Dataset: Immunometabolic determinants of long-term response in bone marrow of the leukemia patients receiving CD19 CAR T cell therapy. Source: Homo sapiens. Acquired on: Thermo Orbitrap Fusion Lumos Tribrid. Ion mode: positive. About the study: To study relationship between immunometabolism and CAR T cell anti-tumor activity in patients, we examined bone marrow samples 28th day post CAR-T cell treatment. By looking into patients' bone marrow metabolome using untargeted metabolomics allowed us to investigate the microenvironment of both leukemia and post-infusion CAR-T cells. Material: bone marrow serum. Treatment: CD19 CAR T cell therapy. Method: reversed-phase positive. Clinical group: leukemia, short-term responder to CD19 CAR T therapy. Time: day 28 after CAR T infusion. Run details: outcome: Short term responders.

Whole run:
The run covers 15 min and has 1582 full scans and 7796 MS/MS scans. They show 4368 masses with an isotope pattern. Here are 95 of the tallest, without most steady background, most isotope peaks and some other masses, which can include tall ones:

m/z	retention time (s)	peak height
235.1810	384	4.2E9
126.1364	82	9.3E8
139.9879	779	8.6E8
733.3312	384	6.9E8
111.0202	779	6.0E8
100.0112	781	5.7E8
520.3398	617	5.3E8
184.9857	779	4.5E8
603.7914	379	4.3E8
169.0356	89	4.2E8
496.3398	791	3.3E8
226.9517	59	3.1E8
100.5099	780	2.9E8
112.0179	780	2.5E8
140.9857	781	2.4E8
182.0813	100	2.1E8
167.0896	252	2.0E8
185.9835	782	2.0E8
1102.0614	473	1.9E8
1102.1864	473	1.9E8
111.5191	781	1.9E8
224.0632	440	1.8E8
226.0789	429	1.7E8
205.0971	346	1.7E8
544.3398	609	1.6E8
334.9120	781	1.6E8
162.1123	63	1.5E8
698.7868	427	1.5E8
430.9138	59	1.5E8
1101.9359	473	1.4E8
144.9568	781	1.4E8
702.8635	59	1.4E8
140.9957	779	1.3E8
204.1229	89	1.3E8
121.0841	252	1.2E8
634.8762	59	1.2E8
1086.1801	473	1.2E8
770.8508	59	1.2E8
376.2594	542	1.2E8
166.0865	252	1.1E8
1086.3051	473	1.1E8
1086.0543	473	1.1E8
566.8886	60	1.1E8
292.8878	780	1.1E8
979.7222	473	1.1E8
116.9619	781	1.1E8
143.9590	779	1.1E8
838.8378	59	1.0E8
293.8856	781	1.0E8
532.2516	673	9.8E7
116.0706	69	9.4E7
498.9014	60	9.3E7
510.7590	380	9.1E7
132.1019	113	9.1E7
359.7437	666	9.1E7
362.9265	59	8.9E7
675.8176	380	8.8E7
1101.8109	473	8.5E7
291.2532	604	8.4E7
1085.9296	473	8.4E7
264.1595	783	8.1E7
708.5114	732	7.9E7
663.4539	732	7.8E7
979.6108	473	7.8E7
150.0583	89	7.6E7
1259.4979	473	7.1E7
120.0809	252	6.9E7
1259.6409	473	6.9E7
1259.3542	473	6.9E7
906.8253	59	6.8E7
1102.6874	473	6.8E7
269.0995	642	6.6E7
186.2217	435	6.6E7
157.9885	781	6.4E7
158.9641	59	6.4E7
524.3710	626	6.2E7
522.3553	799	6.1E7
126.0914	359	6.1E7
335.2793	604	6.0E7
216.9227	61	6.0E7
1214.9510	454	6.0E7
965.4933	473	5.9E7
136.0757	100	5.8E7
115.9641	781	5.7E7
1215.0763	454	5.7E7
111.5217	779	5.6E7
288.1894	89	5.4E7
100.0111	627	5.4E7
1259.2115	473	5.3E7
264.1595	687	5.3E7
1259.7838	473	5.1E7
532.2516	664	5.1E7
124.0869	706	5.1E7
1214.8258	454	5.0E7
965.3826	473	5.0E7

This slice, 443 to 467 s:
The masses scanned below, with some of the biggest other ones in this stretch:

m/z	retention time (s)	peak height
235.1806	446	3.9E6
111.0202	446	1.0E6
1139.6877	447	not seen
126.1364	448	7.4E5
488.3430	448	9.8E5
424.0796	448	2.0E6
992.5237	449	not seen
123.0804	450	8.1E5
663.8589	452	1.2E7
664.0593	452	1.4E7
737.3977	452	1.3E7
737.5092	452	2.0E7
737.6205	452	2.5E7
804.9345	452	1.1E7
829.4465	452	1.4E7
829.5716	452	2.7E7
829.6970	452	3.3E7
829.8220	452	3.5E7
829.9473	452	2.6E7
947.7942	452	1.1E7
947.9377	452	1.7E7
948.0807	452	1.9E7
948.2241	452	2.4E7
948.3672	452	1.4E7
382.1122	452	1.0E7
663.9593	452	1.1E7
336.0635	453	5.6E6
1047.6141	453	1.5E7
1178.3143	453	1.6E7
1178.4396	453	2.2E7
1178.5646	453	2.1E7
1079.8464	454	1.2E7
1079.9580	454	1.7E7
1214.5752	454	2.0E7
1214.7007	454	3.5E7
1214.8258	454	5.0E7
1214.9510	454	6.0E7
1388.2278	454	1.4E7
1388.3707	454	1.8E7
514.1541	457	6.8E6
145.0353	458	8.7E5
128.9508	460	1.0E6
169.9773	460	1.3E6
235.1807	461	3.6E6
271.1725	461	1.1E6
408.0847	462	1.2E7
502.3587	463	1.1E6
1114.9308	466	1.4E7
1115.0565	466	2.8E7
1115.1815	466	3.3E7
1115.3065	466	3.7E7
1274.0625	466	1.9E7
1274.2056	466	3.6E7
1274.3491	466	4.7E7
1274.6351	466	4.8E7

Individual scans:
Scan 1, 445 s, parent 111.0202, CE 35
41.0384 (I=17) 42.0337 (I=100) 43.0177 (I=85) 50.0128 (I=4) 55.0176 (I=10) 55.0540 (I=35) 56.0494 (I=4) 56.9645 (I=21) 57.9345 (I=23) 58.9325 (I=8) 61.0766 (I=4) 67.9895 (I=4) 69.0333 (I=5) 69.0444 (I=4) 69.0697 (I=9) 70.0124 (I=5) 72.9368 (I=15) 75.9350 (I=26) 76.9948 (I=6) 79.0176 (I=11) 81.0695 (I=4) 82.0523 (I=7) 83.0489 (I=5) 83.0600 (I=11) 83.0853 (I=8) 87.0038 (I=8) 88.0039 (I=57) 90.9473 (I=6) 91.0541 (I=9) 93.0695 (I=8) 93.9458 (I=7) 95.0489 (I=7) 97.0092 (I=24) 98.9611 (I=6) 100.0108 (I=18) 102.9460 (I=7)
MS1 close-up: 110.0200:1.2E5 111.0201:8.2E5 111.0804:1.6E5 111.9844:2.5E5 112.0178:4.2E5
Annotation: Unknown.

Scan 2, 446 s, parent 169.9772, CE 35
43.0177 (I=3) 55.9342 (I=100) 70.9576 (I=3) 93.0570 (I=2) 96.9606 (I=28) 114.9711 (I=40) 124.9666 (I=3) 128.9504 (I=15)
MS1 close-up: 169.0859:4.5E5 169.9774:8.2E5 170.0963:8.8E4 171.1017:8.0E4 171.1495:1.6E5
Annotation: Reads as inorganic or metal-containing ion.

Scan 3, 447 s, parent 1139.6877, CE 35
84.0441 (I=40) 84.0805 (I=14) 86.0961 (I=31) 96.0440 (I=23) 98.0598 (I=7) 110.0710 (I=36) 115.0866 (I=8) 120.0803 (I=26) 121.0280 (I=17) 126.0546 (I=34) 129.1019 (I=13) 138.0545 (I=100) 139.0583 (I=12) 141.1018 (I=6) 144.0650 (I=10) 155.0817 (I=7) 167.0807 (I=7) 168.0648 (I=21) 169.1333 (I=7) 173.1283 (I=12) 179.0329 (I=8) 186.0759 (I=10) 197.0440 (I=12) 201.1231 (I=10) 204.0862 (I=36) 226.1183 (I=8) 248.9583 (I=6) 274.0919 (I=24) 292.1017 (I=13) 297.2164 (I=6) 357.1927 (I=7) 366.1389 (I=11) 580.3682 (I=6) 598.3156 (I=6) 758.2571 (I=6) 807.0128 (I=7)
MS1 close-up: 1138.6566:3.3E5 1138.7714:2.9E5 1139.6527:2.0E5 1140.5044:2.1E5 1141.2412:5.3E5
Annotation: No annotation.

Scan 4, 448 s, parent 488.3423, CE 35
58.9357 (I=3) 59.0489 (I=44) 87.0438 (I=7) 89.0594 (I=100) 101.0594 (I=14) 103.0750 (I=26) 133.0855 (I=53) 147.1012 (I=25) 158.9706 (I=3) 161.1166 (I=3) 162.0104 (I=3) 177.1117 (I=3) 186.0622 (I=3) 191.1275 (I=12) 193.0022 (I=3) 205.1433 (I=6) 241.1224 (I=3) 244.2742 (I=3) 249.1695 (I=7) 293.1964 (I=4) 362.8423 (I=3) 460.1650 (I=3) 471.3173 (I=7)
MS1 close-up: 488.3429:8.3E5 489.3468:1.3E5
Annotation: C22H50NO10+; most likely C22H46O10 as [M+NH4]+. No structure assigned. Class: Organooxygen compounds.
Peaks:
59.0489 C3H7O+
87.0438 C4H7O2+
89.0594 C4H9O2+
101.0594 C5H9O2+
103.0750 C5H11O2+
133.0855 C6H13O3+
147.1012 C7H15O3+
191.1275 C9H19O4+
205.1433 C10H21O4+
249.1695 C12H25O5+
Candidates for C22H46O10 [M+NH4]+, with the chance of each:
28% CCCOCCOCCOCCOCCOCCOCCOCCOCCOCCOC
11% COCCOCCOCCOCCOCCOCCOCCOCCOCCOC(C)C
61% other

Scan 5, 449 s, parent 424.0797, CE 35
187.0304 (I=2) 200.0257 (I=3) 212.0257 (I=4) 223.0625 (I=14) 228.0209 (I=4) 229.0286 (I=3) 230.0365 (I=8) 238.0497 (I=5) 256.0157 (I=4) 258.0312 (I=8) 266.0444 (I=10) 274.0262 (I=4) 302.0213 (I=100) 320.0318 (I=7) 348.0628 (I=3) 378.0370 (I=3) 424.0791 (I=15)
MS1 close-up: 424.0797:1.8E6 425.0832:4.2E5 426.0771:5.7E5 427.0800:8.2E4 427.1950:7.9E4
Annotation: Tentatively CCOC(=O)c1c(COCC(=O)O)nc(CO)c(C(=O)O)c1-c1ccccc1Cl or a related isomer (C19H18ClNO8, [M+H]+). Class: Benzene and substituted derivatives.
Peaks:
223.0625 C14H9NO2+•
230.0365 C13H9ClNO+
238.0497 C14H8NO3+
258.0312 C14H9ClNO2+
302.0213 C15H9ClNO4+
320.0318 C15H11ClNO5+
424.0791 C19H19ClNO8+ precursor
Candidates for C19H18ClNO8 [M+H]+, with the chance of each:
27% CCOC(=O)c1c(COCC(=O)O)nc(CO)c(C(=O)O)c1-c1ccccc1Cl
4% CCOC(=O)c1c(COCC(=O)O)nc(C)c(C(=O)O)c1-c1c(O)cccc1Cl (in silico)
69% other

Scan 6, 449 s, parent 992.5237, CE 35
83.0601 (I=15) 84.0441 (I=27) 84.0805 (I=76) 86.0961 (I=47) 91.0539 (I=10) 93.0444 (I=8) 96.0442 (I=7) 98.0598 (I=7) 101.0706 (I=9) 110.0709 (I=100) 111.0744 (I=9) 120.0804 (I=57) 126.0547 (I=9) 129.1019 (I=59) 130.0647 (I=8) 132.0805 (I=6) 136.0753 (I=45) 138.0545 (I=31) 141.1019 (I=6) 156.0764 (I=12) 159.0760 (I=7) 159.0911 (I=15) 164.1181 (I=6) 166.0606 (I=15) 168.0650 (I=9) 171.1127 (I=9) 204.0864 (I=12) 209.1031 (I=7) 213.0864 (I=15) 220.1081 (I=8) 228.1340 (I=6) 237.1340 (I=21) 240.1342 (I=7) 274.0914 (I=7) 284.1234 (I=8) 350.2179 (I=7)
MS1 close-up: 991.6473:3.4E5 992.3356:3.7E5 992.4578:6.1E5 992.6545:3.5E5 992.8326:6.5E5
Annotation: Not annotated.

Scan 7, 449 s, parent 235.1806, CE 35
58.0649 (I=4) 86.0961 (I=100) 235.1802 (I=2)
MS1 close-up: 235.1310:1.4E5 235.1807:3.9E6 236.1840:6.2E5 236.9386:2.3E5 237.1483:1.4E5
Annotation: C14H23N2O+; most likely C14H22N2O as [M+H]+. No structure assigned.
Peaks:
86.0961 C5H12N+
235.1802 C14H23N2O+ precursor

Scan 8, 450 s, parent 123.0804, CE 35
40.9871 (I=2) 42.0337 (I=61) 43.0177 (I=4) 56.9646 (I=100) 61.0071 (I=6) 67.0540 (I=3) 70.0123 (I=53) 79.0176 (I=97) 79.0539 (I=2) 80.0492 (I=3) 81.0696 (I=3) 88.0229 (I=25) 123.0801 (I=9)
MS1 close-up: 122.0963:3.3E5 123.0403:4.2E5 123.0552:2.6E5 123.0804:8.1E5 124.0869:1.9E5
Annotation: C8H11O+; most likely C8H10O as [M+H]+. No structure assigned. Some main peaks are unassigned, so the spectrum may be mixed. The spectrum may be mixed.

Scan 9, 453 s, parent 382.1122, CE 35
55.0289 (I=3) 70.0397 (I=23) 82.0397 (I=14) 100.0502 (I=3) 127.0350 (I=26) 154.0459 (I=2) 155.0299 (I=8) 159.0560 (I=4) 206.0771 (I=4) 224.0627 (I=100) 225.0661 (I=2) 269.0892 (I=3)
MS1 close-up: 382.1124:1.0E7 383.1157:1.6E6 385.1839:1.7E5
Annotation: C16H15F3N5O3+; most likely C16H14F3N5O3 as [M+H]+. No structure assigned. Class: Benzene and substituted derivatives.
Peaks:
82.0397 C3H4N3+
127.0350 C7H5F2+
155.0299 C8H5F2O+
206.0771 C12H10F2N+

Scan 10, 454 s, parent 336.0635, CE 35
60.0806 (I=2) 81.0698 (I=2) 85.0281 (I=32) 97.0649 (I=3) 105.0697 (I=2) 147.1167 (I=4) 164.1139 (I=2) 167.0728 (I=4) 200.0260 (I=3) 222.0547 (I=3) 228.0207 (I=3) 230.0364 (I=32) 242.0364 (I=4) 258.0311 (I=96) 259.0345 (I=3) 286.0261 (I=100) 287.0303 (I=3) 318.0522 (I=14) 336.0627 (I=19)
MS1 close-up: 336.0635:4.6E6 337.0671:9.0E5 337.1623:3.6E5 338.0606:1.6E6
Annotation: Tentatively COC(=O)c1c(C)nc(CO)c(C(=O)O)c1-c1ccccc1Cl or a related isomer (C16H14ClNO5, [M+H]+).
Peaks:
85.0281 C4H5O2+
230.0364 C13H9ClNO+
242.0364 C14H9ClNO+ (C2H6O4 lost)
258.0311 C14H9ClNO2+ (C2H6O3 lost)
286.0261 C15H9ClNO3+
318.0522 C16H13ClNO4+ (H2O lost)
336.0627 C16H15ClNO5+ precursor
Candidates for C16H14ClNO5 [M+H]+, with the chance of each:
41% COC(=O)c1c(C)nc(CO)c(C(=O)O)c1-c1ccccc1Cl
59% other

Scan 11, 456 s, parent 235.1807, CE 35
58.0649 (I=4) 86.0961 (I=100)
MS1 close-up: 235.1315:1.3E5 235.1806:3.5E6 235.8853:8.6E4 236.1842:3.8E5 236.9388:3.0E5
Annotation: C14H23N2O+; most likely C14H22N2O as [M+H]+. No structure assigned.
Peaks:
86.0961 C5H12N+

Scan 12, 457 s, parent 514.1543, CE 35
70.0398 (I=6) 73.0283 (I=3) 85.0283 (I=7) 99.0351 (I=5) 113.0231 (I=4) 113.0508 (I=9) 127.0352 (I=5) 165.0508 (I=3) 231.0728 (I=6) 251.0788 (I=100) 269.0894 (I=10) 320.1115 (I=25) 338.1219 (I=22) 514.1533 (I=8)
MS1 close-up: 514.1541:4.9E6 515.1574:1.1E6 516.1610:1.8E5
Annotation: Ion formula probably C21H23F3N5O7+.
Peaks:
85.0283 C4H5O2+
99.0351 C4H4FN2+
269.0894 C13H12F3N2O+
514.1533 C21H23F3N5O7+ precursor

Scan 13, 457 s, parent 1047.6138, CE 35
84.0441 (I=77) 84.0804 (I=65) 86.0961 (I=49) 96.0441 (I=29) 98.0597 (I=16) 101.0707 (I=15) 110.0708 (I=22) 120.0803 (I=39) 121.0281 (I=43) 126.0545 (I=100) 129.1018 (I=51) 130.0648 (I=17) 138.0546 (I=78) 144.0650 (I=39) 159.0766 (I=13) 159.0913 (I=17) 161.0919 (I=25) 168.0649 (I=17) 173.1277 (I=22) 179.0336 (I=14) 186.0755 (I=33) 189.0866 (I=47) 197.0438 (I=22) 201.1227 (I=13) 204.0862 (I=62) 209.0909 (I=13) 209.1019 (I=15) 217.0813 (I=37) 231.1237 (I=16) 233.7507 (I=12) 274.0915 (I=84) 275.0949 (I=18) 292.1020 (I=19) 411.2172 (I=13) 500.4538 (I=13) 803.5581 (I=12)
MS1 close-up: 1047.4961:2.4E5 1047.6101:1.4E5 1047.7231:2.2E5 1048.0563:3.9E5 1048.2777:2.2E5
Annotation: Unassigned. The spectrum may be mixed.

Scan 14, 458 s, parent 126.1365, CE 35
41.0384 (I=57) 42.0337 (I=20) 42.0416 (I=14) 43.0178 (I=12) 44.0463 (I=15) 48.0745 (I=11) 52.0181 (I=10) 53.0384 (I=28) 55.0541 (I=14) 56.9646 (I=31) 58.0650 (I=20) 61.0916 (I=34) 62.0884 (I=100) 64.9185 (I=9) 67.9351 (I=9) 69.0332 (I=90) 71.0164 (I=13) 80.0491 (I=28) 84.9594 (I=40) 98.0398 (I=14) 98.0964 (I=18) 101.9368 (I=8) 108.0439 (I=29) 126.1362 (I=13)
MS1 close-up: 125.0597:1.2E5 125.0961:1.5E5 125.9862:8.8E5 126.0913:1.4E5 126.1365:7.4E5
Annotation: Unassigned. The spectrum may be mixed.

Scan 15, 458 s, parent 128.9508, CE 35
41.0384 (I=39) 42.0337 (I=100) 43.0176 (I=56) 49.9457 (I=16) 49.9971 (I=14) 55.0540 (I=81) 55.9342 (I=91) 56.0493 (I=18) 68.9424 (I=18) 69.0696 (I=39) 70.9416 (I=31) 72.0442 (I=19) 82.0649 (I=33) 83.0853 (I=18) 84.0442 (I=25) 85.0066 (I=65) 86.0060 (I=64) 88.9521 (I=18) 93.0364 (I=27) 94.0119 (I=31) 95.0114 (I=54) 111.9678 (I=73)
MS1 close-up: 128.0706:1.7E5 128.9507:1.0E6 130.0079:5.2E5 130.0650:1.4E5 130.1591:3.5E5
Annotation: Ion formula probably C2H3Cl2O2+. The call may need more than this one scan. Some main peaks are unassigned, so the spectrum may be mixed.

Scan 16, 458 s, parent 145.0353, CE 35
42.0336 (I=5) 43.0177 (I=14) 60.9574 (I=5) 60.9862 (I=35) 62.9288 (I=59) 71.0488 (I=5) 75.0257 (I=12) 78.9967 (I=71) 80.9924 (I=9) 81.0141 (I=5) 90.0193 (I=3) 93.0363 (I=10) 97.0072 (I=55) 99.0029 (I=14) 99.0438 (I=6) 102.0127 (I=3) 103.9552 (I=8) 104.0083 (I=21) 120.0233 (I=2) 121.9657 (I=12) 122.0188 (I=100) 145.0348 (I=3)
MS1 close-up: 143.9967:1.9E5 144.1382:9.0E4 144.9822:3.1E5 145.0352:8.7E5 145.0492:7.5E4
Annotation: No annotation.

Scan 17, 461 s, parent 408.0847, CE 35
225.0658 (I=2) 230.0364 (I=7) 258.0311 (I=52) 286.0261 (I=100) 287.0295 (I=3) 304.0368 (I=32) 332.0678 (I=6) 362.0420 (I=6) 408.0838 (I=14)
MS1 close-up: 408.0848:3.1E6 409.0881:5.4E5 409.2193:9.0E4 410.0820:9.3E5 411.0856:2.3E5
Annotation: Tentatively CCOC(=O)c1c(COCC(=O)O)nc(C)c(C(=O)O)c1-c1ccccc1Cl or a related isomer (C19H18ClNO7, [M+H]+). Class: Benzene and substituted derivatives.
Peaks:
230.0364 C13H9ClNO+
258.0311 C14H9ClNO2+
286.0261 C15H9ClNO3+
304.0368 C15H11ClNO4+
332.0678 C17H15ClNO4+ (C2H4O3 lost)
362.0420 C17H13ClNO6+ (C2H6O lost)
408.0838 C19H19ClNO7+ precursor
Candidates for C19H18ClNO7 [M+H]+, with the chance of each:
39% CCOC(=O)c1c(COCC(=O)O)nc(C)c(C(=O)O)c1-c1ccccc1Cl
3% CCOC(=O)c1c(C)nc(CO)c(C(=O)OCC(=O)O)c1-c1ccccc1Cl (in silico)
58% other

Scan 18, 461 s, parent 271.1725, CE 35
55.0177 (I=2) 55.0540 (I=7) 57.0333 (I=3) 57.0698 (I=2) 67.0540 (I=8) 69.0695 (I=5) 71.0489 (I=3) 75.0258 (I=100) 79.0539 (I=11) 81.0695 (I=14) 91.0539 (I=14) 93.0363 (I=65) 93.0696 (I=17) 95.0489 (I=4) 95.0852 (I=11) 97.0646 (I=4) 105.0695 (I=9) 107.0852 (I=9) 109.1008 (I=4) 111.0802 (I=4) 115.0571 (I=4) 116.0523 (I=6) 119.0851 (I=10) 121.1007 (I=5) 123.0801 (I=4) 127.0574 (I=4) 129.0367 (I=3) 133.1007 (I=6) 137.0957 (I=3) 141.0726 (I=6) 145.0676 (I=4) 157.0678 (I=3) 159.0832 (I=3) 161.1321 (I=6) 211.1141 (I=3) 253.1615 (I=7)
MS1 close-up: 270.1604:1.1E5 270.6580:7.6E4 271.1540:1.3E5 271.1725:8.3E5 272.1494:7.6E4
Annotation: The ion is best explained as C15H27O2S+.
Peaks:
55.0540 C4H7+
67.0540 C5H7+
69.0695 C5H9+
75.0258 C3H7S+
79.0539 C6H7+
81.0695 C6H9+
91.0539 C7H7+
93.0363 C3H9OS+
93.0696 C7H9+
95.0852 C7H11+
97.0646 C6H9O+
105.0695 C8H9+
107.0852 C8H11+
115.0571 C6H11S+
119.0851 C9H11+
121.1007 C9H13+
127.0574 C7H11S+
133.1007 C10H13+
141.0726 C8H13S+
161.1321 C12H17+
253.1615 C15H25OS+ (H2O lost)

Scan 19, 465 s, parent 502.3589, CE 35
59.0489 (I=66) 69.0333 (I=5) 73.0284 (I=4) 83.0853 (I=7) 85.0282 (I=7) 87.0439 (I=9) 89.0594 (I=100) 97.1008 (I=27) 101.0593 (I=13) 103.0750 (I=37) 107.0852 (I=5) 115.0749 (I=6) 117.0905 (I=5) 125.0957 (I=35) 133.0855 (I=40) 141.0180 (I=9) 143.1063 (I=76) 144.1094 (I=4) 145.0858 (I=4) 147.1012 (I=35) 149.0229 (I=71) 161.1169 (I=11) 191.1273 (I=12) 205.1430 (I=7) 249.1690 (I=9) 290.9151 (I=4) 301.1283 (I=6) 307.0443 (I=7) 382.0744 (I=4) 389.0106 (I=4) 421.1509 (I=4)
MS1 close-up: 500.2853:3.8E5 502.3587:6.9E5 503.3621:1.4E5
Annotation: C23H52NO10+; most likely C23H48O10 as [M+NH4]+. No structure assigned. Class: Organooxygen compounds. A better scan would help confirm this.
Peaks:
59.0489 C3H7O+
69.0333 C4H5O+
73.0284 C3H5O2+
83.0853 C6H11+
85.0282 C4H5O2+
87.0439 C4H7O2+
89.0594 C4H9O2+
97.1008 C7H13+
101.0593 C5H9O2+
103.0750 C5H11O2+
107.0852 C8H11+
115.0749 C6H11O2+
117.0905 C6H13O2+
125.0957 C8H13O+
133.0855 C6H13O3+
141.0180 C6H5O4+
143.1063 C8H15O2+
145.0858 C7H13O3+
147.1012 C7H15O3+
149.0229 C8H5O3+
161.1169 C8H17O3+
191.1273 C9H19O4+
205.1430 C10H21O4+
249.1690 C12H25O5+
Candidates for C23H48O10 [M+NH4]+, with the chance of each:
18% CCCCOCCOCCOCCOCCOCCOCCOCCOCCOCCOC
82% other

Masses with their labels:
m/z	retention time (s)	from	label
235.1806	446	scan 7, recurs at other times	probably C14H22N2O [M+H]+ (perhaps background, or a peak's tail)
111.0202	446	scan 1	unassigned
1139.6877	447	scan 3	unassigned
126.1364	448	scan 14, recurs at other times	unassigned (perhaps background, or a peak's tail)
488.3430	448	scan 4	probably C22H46O10 [M+NH4]+
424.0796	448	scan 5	tentatively CCOC(=O)c1c(COCC(=O)O)nc(CO)c(C(=O)O)c1-c1ccccc1Cl or an isomer, C19H18ClNO8 [M+H]+
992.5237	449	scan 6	unassigned
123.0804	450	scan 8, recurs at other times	probably C8H10O [M+H]+ (the spectrum may be mixed) (perhaps background, or a peak's tail)
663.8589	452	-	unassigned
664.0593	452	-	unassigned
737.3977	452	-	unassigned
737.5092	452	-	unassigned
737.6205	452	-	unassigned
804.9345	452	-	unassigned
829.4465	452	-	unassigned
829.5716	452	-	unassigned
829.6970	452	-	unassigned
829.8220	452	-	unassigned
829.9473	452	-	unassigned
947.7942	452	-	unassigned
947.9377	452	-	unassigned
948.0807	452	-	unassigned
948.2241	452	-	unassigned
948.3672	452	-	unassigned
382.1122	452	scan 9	probably C16H14F3N5O3 [M+H]+
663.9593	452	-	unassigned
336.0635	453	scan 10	tentatively COC(=O)c1c(C)nc(CO)c(C(=O)O)c1-c1ccccc1Cl or an isomer, C16H14ClNO5 [M+H]+
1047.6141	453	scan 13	unassigned
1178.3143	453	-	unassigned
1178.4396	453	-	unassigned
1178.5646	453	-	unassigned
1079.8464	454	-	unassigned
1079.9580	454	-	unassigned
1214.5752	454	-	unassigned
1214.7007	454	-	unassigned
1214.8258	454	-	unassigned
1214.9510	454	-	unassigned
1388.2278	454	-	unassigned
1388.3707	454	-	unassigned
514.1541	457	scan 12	tentatively C21H23F3N5O7+
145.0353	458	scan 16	unassigned
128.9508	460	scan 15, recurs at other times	tentatively C2H3Cl2O2+ (the spectrum may be mixed) (perhaps background, or a peak's tail)
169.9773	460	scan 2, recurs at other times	probably an inorganic or metal-containing ion (perhaps background, or a peak's tail)
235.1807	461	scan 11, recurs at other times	probably C14H22N2O [M+H]+ (perhaps background, or a peak's tail)
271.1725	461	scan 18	C15H27O2S+
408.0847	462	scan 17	tentatively CCOC(=O)c1c(COCC(=O)O)nc(C)c(C(=O)O)c1-c1ccccc1Cl or an isomer, C19H18ClNO7 [M+H]+
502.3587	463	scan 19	probably C23H48O10 [M+NH4]+
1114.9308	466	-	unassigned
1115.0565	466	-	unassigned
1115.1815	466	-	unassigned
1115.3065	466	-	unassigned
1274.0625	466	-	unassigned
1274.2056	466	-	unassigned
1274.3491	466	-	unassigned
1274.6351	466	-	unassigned